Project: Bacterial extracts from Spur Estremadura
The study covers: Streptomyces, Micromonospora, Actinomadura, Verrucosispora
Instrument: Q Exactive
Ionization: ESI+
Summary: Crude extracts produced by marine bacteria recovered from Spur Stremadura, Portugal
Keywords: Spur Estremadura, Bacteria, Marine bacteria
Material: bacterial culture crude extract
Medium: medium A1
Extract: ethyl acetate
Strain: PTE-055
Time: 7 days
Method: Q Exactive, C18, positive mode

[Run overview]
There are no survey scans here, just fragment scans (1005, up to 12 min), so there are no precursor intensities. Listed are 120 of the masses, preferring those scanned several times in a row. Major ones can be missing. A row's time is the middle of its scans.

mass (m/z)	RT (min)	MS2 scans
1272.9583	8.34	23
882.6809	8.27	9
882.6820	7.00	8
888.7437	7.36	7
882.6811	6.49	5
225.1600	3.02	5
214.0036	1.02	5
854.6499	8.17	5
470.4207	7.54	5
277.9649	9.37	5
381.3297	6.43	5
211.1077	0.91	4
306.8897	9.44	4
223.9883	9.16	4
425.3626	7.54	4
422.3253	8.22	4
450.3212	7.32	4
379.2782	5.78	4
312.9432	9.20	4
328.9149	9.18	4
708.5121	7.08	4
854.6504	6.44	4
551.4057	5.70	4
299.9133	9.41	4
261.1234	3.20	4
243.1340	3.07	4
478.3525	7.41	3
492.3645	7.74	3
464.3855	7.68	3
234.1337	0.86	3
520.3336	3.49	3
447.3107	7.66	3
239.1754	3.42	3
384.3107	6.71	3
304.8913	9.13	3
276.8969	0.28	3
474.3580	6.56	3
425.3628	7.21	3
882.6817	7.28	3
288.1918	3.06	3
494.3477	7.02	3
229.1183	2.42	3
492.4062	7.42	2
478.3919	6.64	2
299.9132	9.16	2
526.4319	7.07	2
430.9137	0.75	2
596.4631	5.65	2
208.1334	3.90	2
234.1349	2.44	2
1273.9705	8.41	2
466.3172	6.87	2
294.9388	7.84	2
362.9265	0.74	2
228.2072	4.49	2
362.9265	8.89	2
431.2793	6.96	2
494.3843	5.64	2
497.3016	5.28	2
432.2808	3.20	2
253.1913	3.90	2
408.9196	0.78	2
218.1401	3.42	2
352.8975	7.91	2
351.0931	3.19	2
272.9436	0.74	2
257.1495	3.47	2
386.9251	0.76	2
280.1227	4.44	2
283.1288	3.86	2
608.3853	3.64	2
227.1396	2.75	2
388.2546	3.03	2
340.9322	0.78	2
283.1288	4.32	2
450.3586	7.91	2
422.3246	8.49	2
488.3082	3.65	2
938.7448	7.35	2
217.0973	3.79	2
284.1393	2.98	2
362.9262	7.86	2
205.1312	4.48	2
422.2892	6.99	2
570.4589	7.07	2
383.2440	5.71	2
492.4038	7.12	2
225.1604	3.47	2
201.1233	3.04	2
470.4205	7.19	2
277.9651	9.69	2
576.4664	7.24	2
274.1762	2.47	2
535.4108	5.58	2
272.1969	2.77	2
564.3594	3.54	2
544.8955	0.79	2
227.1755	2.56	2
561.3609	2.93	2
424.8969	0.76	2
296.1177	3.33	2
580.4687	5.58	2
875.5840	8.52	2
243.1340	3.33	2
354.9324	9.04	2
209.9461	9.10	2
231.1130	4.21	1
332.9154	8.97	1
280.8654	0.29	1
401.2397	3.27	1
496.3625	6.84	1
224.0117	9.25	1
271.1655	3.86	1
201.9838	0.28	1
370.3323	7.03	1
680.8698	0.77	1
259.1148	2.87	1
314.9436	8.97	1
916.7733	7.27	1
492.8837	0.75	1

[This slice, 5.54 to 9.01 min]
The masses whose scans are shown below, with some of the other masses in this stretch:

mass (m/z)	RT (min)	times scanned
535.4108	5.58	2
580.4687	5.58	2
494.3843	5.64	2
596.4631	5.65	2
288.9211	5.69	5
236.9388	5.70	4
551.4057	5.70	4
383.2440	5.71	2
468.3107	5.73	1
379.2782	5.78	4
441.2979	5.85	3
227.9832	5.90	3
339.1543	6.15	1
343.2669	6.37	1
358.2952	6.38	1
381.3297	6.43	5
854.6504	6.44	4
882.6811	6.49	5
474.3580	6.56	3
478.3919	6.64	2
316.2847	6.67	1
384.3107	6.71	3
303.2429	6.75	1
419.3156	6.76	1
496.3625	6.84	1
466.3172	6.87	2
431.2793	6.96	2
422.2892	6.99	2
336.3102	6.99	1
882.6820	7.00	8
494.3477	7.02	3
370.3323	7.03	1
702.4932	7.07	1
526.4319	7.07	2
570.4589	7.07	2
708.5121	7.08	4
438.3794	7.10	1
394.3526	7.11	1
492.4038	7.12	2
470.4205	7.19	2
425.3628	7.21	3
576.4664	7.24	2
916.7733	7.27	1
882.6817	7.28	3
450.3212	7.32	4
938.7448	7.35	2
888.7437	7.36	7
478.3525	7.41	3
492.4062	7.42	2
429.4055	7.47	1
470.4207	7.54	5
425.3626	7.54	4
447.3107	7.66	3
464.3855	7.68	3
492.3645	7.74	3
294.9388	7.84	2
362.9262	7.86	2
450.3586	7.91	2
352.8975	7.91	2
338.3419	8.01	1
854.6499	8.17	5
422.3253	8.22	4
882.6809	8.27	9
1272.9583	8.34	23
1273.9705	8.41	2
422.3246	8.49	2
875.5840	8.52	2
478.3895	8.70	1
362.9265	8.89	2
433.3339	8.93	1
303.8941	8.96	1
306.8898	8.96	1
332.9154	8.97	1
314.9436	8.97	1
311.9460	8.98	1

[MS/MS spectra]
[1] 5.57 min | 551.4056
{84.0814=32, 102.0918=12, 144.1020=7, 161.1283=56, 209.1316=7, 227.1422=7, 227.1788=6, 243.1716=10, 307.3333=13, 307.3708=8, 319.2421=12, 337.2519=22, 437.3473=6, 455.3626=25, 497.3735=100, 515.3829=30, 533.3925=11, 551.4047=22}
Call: C31H55N2O6+; most likely C31H54N2O6 as [M+H]+. No structure assigned. Estimated probability 0.86.
Structure candidates for C31H54N2O6 [M+H]+, most likely first: Murecholamide, CC(=O)N(O)CCCCCNC(=O)CCC(C)C1CCC2C3C(O)CC4CC(O)CCC4(C)C3CC(O)C12C (0.44); none of these (0.56)
Assigned peaks: 84.0814: C5H10N+; 102.0918: C5H12NO+; 144.1020: C7H14NO2+; 161.1283: C7H17N2O2+; 227.1788: C17H23+; 243.1716: C12H23N2O3+; 455.3626: C29H47N2O2+; 497.3735: C31H49N2O3+ loss of 3 H2O; 515.3829: C31H51N2O4+ loss of 2 H2O; 551.4047: C31H55N2O6+ precursor

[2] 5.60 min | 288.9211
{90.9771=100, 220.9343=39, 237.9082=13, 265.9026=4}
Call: Likely inorganic or metal-containing ion. Estimated probability 0.80.

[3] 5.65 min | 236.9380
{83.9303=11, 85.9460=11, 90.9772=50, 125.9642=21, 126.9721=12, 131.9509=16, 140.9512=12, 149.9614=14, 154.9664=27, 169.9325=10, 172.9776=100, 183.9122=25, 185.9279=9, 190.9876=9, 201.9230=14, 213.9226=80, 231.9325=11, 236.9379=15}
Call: Likely inorganic or metal-containing ion. Estimated probability 0.80.

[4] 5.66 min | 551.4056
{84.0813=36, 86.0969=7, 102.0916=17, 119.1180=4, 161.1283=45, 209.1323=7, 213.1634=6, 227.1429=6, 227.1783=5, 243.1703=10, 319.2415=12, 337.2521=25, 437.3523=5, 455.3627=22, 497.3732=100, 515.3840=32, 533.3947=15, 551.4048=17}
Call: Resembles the [M+H]+ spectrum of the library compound (CC(CCC(=O)OCC(C)(C)N)C1CCC2C3C(O)CC4CC(O)CCC4(C)C3CC(O)C12C, m/z 480.3684); the precursor differs by +C3H5NO. (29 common, 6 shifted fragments) That gives C31H54N2O6 ([M+H]+). The link is tentative.
Assigned peaks: 161.1283: C7H17N2O2+; 209.1323: C16H17+; 213.1634: C16H21+; 227.1429: C16H19O+; 243.1703: C12H23N2O3+; 497.3732: C31H49N2O3+ loss of 3 H2O; 515.3840: C31H51N2O4+ loss of 2 H2O; 533.3947: C31H53N2O5+ loss of H2O; 551.4048: C31H55N2O6+ precursor

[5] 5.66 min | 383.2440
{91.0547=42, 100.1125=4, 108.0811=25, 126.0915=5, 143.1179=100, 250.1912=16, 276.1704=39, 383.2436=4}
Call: Likely 1-benzyl-3-[6-(benzylcarbamoylamino)hexyl]urea, O=C(NCCCCCCNC(=O)NCc1ccccc1)NCc1ccccc1 (C22H30N4O2, [M+H]+). Estimated probability 0.74. Likely class: Benzene and substituted derivatives.
Structure candidates for C22H30N4O2 [M+H]+, most likely first: 1-benzyl-3-[6-(benzylcarbamoylamino)hexyl]urea, O=C(NCCCCCCNC(=O)NCc1ccccc1)NCc1ccccc1 (0.74); none of these (0.26)
Assigned peaks: 91.0547: C7H7+ benzyl/tropylium; 100.1125: C6H14N+; 108.0811: C7H10N+; 126.0915: C7H12NO+; 143.1179: C7H15N2O+; 250.1912: C14H24N3O+; 276.1704: C15H22N3O2+; 383.2436: C22H31N4O2+ precursor

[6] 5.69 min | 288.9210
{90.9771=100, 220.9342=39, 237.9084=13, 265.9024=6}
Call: Likely inorganic or metal-containing ion. Estimated probability 0.80.

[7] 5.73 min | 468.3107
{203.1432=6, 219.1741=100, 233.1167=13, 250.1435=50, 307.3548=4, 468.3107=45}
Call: Tentative composition C29H42NO4+. Estimated probability 0.71.
Assigned peaks: 203.1432: C14H19O+; 219.1741: C15H23O+; 233.1167: C14H17O3+; 250.1435: C14H20NO3+; 468.3107: C29H42NO4+ precursor

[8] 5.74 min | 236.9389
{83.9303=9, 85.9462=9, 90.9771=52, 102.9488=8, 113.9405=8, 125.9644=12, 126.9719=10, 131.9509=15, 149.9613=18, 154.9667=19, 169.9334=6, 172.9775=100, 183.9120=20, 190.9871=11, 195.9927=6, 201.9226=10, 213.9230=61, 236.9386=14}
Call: Likely inorganic or metal-containing ion. Estimated probability 0.80.

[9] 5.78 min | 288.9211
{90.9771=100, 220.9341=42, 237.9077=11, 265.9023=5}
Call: Likely inorganic or metal-containing ion. Estimated probability 0.80.

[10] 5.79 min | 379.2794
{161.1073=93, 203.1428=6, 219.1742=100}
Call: Tentative formulas, best first: C18H39N2O6+ 0.59. If C18H39N2O6+: assigned product ions: 219.1742 C15H23O+, 203.1428 C14H19O+, 161.1073 C10H13N2+.

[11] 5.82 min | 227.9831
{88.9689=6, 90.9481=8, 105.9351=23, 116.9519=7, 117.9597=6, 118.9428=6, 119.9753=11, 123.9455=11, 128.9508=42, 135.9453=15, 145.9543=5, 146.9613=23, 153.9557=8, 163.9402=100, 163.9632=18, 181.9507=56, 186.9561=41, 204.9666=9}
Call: Likely inorganic or metal-containing ion. Estimated probability 0.80.

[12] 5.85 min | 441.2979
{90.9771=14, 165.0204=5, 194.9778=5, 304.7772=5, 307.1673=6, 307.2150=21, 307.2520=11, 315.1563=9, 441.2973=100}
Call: Tentative composition C26H42NaO4+. This scan alone may not settle the call.

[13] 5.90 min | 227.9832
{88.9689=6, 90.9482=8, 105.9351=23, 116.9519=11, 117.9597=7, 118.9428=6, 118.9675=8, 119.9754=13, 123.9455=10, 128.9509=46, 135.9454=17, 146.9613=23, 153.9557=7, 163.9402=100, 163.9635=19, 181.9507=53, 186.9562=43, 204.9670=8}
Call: Likely inorganic or metal-containing ion. Estimated probability 0.80.

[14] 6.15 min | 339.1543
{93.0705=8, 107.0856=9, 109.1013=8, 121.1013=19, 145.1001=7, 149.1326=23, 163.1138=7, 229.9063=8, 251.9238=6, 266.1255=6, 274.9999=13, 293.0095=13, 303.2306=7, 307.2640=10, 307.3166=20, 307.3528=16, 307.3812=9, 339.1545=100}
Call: Small ions: 149.1326 C11H17+, 121.1013 C9H13+, 109.1013 C8H13+, 107.0856 C8H11+, 93.0705 C7H9+.

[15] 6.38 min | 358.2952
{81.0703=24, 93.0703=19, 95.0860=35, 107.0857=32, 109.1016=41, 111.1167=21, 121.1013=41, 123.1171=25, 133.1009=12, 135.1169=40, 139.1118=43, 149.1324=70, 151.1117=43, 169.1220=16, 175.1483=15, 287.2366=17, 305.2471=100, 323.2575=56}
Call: C20H40NO4+; most likely C20H36O4 as [M+NH4]+. No structure assigned. Estimated probability 0.91.
Assigned peaks: 81.0703: C6H9+; 93.0703: C7H9+; 95.0860: C7H11+; 107.0857: C8H11+; 109.1016: C8H13+; 111.1167: C8H15+; 121.1013: C9H13+; 123.1171: C9H15+; 133.1009: C10H13+; 135.1169: C10H15+; 139.1118: C9H15O+; 149.1324: C11H17+; 151.1117: C10H15O+; 169.1220: C10H17O2+; 175.1483: C13H19+; 287.2366: C20H31O+; 305.2471: C20H33O2+ loss of 2 H2O + NH3; 323.2575: C20H35O3+ loss of H2O + NH3

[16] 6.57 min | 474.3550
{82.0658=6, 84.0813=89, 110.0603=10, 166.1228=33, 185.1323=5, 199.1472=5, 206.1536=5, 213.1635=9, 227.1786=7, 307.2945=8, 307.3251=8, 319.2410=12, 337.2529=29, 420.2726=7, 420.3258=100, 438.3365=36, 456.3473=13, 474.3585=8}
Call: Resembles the [M+H]+ spectrum of a known compound (CC(CCC(=O)OC1CCNCC1)C1CCC2C3C(O)CC4CC(O)CCC4(C)C3CC(O)C12C, m/z 492.3684); the precursor differs by -H2O. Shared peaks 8, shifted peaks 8. That gives C29H48NO4+. Most simply water lost: an anhydro form, or an in-source dehydration ion of the same compound, position undetermined. Treat the relationship as a lead only.
Assigned peaks: 82.0658: C5H8N+; 84.0813: C5H10N+; 110.0603: C6H8NO+; 166.1228: C10H16NO+; 206.1536: C13H20NO+; 213.1635: C16H21+; 420.3258: C29H42NO+ loss of 3 H2O; 438.3365: C29H44NO2+ loss of 2 H2O; 456.3473: C29H46NO3+ loss of H2O; 474.3585: C29H48NO4+ precursor

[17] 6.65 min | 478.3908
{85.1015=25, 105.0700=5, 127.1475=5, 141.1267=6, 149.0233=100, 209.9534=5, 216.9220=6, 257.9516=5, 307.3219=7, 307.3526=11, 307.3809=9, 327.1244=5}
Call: Ion formula C29H52NO4+; adduct and structure open. Estimated probability 0.94. Likely class: Benzene and substituted derivatives. This scan alone may not settle the call.
Assigned peaks: 85.1015: C6H13+; 105.0700: C8H9+; 127.1475: C9H19+; 141.1267: C9H17O+; 149.0233: C8H5O3+

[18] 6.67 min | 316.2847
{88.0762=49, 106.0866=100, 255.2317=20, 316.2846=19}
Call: C18H38NO3+; most likely C18H37NO3 as [M+H]+. No structure assigned. Estimated probability 1.00. Likely class: Fatty Acyls.
Structure candidates for C18H37NO3 [M+H]+, most likely first: N,N-bis(2-hydroxyethyl)tetradecanamide, CCCCCCCCCCCCCC(=O)N(CCO)CCO (0.57); none of these (0.43)
Assigned peaks: 88.0762: C4H10NO+; 106.0866: C4H12NO2+; 255.2317: C16H31O2+ loss of C2H7NO; 316.2846: C18H38NO3+ precursor

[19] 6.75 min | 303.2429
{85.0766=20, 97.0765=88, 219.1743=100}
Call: C19H31N2O+; most likely C19H30N2O as [M+H]+. No structure assigned. Estimated probability 0.74.
Assigned peaks: 85.0766: C4H9N2+; 97.0765: C5H9N2+; 219.1743: C15H23O+ loss of C4H8N2

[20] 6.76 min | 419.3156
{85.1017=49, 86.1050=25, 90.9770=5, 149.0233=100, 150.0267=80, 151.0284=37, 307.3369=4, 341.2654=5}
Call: C26H43O4+; most likely C26H42O4 as [M+H]+. No structure assigned. Estimated probability 0.92. Likely class: Benzene and substituted derivatives.
Assigned peaks: 85.1017: C6H13+; 149.0233: C8H5O3+

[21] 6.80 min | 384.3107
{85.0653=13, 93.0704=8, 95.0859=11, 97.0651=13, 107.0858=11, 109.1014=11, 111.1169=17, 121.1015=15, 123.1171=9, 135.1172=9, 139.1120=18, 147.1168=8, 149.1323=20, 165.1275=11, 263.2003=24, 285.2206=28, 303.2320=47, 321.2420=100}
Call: Ion formula C22H42NO4+; adduct and structure open. Estimated probability 0.96.
Assigned peaks: 85.0653: C5H9O+; 93.0704: C7H9+; 95.0859: C7H11+; 97.0651: C6H9O+; 107.0858: C8H11+; 109.1014: C8H13+; 111.1169: C8H15+; 121.1015: C9H13+; 123.1171: C9H15+; 135.1172: C10H15+; 139.1120: C9H15O+; 147.1168: C11H15+; 149.1323: C11H17+; 165.1275: C11H17O+; 285.2206: C20H29O+; 303.2320: C20H31O2+; 321.2420: C20H33O3+

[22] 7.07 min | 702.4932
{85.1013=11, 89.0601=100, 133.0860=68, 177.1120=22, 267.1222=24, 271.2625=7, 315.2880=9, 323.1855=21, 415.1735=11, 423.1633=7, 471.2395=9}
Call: C41H68NO8+; most likely C41H64O8 as [M+NH4]+. No structure assigned. This scan alone may not settle the call. Estimated probability 0.75.
Assigned peaks: 85.1013: C6H13+; 267.1222: C14H19O5+; 271.2625: C17H35O2+; 323.1855: C18H27O5+

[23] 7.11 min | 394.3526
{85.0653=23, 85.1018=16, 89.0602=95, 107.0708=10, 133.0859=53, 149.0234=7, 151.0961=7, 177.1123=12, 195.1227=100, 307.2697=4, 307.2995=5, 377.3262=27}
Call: C21H48NO5+; most likely C21H44O5 as [M+NH4]+. No structure assigned. Estimated probability 0.95. Likely class: Organooxygen compounds.
Structure candidates for C21H44O5 [M+NH4]+, most likely first: 2-[2-[2-(2-tridecoxyethoxy)ethoxy]ethoxy]ethanol, CCCCCCCCCCCCCOCCOCCOCCOCCO (0.13); 2-[2-[2-(2-tridecan-7-yloxyethoxy)ethoxy]ethoxy]ethanol, CCCCCCC(CCCCCC)OCCOCCOCCOCCO (0.06); CCCCCCCCCCCC(C)OCCOCCOCCOCCO (in silico) (0.04); none of these (0.77)
Assigned peaks: 85.0653: C5H9O+; 85.1018: C6H13+; 107.0708: C4H11O3+; 151.0961: C6H15O4+; 195.1227: C8H19O5+; 377.3262: C21H45O5+ loss of NH3

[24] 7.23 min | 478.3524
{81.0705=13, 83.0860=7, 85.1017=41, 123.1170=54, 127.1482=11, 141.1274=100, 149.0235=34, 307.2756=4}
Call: Tentative composition C28H48NO5+. Estimated probability 0.81.
Assigned peaks: 81.0705: C6H9+; 83.0860: C6H11+; 85.1017: C6H13+; 123.1170: C9H15+; 127.1482: C9H19+; 141.1274: C9H17O+; 149.0235: C8H5O3+

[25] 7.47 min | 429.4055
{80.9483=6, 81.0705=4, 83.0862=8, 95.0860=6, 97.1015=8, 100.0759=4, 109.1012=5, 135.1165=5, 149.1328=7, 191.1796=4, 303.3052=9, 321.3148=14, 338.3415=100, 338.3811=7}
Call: Ion formula C25H53N2O3+; adduct and structure open. Estimated probability 0.97.
Assigned peaks: 81.0705: C6H9+; 83.0862: C6H11+; 95.0860: C7H11+; 97.1015: C7H13+; 100.0759: C5H10NO+; 109.1012: C8H13+; 135.1165: C10H15+; 149.1328: C11H17+; 191.1796: C14H23+; 303.3052: C22H39+; 321.3148: C22H41O+; 338.3415: C22H44NO+ loss of C3H9NO2

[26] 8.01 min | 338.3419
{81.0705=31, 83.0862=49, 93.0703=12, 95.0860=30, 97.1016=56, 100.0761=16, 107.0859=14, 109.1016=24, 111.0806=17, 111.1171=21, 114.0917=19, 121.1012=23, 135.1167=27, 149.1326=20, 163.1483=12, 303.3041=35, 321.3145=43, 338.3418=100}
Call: C22H44NO+; most likely C22H43NO as [M+H]+. No structure assigned. Estimated probability 0.94. Likely class: Fatty Acyls.
Assigned peaks: 81.0705: C6H9+; 83.0862: C6H11+; 93.0703: C7H9+; 95.0860: C7H11+; 97.1016: C7H13+; 100.0761: C5H10NO+; 107.0859: C8H11+; 109.1016: C8H13+; 111.0806: C7H11O+; 111.1171: C8H15+; 114.0917: C6H12NO+; 121.1012: C9H13+; 135.1167: C10H15+; 149.1326: C11H17+; 163.1483: C12H19+; 303.3041: C22H39+ loss of H2O + NH3; 321.3145: C22H41O+ loss of NH3; 338.3418: C22H44NO+ precursor

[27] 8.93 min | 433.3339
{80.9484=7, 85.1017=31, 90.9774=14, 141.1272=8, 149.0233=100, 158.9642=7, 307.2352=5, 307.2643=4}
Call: C27H45O4+; most likely C27H44O4 as [M+H]+. No structure assigned. Estimated probability 0.96.
Assigned peaks: 85.1017: C6H13+; 141.1272: C9H17O+; 149.0233: C8H5O3+; 307.2643: C20H35O2+

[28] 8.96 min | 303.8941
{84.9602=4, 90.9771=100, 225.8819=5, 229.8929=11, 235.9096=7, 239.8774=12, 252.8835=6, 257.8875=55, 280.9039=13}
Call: Likely inorganic or metal-containing ion. Estimated probability 0.80.

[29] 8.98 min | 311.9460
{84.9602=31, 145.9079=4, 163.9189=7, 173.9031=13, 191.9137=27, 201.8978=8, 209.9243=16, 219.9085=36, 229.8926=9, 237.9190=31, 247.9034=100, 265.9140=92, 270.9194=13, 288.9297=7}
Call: Likely inorganic or metal-containing ion. Estimated probability 0.80.

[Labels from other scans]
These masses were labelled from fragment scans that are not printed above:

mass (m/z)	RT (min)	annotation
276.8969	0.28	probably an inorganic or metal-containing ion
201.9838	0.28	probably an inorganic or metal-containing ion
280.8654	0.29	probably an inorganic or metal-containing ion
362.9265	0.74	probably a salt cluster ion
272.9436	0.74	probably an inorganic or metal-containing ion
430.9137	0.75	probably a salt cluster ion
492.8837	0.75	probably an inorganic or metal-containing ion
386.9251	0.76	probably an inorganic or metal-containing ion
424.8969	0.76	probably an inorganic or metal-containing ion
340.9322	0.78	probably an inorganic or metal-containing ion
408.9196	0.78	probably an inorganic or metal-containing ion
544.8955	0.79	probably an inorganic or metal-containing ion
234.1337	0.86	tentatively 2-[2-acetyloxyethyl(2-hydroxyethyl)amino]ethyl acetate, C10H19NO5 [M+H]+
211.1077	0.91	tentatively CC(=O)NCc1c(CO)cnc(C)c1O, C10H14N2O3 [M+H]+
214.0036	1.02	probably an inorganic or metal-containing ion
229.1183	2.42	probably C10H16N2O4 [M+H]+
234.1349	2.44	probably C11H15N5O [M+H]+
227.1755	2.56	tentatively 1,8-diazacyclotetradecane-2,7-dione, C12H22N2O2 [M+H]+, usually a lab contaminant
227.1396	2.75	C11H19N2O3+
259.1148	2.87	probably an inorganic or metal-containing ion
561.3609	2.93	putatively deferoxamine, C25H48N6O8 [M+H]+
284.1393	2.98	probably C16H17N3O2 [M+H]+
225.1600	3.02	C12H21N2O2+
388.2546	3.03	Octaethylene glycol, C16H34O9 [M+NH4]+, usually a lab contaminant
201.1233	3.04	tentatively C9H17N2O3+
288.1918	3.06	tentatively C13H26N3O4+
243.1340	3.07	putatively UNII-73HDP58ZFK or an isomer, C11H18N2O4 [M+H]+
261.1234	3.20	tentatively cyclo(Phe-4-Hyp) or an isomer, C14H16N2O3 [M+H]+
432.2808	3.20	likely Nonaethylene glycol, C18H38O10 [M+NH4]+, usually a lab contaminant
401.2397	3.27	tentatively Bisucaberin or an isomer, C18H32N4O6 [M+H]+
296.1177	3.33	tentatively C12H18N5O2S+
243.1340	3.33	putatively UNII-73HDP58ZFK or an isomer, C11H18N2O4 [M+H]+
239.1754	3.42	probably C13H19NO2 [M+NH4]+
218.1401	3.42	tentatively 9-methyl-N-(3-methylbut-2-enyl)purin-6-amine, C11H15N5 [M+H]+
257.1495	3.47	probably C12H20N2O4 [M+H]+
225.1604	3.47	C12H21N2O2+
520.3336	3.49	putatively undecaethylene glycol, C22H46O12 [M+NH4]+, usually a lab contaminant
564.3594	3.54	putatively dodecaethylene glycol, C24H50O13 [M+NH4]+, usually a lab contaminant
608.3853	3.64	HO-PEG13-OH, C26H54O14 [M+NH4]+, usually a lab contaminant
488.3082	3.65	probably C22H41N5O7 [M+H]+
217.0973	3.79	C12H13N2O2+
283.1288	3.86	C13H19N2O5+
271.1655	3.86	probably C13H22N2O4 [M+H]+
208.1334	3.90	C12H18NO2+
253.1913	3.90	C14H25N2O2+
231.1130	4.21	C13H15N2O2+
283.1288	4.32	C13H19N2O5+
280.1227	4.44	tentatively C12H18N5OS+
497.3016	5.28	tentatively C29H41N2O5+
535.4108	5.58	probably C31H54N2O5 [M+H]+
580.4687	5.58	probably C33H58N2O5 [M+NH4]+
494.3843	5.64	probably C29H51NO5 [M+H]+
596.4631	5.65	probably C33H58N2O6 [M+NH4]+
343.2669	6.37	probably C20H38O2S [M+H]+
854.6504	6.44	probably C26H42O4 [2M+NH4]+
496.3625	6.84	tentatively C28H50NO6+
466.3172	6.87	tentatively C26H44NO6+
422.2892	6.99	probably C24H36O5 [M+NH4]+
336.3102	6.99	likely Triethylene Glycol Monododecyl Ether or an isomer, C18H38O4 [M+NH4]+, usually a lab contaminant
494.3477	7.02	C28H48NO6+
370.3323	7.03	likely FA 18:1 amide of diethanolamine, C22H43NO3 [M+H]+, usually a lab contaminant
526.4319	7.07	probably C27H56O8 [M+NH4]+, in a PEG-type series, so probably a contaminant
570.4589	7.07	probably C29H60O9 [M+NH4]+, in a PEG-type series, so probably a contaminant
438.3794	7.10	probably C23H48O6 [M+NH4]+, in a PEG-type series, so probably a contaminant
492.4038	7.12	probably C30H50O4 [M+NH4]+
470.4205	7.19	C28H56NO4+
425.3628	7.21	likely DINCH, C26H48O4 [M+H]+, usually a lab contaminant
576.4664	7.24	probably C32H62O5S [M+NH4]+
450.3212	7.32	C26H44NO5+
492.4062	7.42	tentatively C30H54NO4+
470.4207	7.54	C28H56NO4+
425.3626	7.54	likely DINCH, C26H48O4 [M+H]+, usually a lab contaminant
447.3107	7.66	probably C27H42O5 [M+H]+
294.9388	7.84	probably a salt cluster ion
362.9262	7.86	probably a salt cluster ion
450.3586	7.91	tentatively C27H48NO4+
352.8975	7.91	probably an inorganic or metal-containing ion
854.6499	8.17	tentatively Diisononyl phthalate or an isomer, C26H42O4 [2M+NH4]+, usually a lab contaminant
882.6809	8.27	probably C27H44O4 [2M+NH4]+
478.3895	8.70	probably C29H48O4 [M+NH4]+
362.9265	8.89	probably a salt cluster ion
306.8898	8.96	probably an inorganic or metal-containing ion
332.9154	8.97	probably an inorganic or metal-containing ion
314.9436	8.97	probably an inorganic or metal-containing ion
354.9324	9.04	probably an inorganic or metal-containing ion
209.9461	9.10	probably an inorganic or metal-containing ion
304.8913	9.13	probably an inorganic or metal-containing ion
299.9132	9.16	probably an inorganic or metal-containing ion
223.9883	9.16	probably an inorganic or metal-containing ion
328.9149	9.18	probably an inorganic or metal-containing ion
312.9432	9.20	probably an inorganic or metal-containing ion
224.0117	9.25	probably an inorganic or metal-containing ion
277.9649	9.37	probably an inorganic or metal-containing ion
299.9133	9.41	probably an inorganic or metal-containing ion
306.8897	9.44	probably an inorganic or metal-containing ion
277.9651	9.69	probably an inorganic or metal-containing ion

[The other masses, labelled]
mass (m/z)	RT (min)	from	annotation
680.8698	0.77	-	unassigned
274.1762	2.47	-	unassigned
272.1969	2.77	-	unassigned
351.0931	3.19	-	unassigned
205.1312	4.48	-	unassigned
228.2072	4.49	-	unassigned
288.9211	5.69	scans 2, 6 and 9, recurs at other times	probably an inorganic or metal-containing ion (perhaps background, or a peak's tail)
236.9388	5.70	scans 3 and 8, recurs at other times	probably an inorganic or metal-containing ion (perhaps background, or a peak's tail)
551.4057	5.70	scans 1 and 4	probably C31H54N2O6 [M+H]+
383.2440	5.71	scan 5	likely 1-benzyl-3-[6-(benzylcarbamoylamino)hexyl]urea, C22H30N4O2 [M+H]+, usually a lab contaminant
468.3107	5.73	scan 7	tentatively C29H42NO4+
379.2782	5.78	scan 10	unassigned
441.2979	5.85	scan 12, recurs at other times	tentatively C26H42NaO4+ (perhaps background, or a peak's tail)
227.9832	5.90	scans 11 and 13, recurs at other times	probably an inorganic or metal-containing ion (perhaps background, or a peak's tail)
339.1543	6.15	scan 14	unassigned
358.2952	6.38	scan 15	probably C20H36O4 [M+NH4]+
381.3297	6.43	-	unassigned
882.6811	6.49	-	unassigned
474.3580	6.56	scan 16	C29H48NO4+
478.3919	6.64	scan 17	probably C29H52NO4+
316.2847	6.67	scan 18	probably C18H37NO3 [M+H]+
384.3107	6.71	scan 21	C22H42NO4+
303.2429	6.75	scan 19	probably C19H30N2O [M+H]+
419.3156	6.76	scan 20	probably C26H42O4 [M+H]+
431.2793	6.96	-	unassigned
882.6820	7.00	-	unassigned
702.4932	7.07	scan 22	probably C41H64O8 [M+NH4]+
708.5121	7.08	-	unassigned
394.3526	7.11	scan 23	probably C21H44O5 [M+NH4]+, in a PEG-type series, so probably a contaminant
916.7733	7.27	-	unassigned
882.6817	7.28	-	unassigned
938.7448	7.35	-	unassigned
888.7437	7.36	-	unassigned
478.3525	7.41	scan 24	tentatively C28H48NO5+
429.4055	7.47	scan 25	C25H53N2O3+
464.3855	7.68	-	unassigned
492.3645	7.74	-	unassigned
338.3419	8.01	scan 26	probably C22H43NO [M+H]+
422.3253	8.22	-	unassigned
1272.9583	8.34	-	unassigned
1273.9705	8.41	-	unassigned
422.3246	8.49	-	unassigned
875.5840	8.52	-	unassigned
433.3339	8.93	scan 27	probably C27H44O4 [M+H]+
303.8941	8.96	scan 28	probably an inorganic or metal-containing ion
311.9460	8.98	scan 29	probably an inorganic or metal-containing ion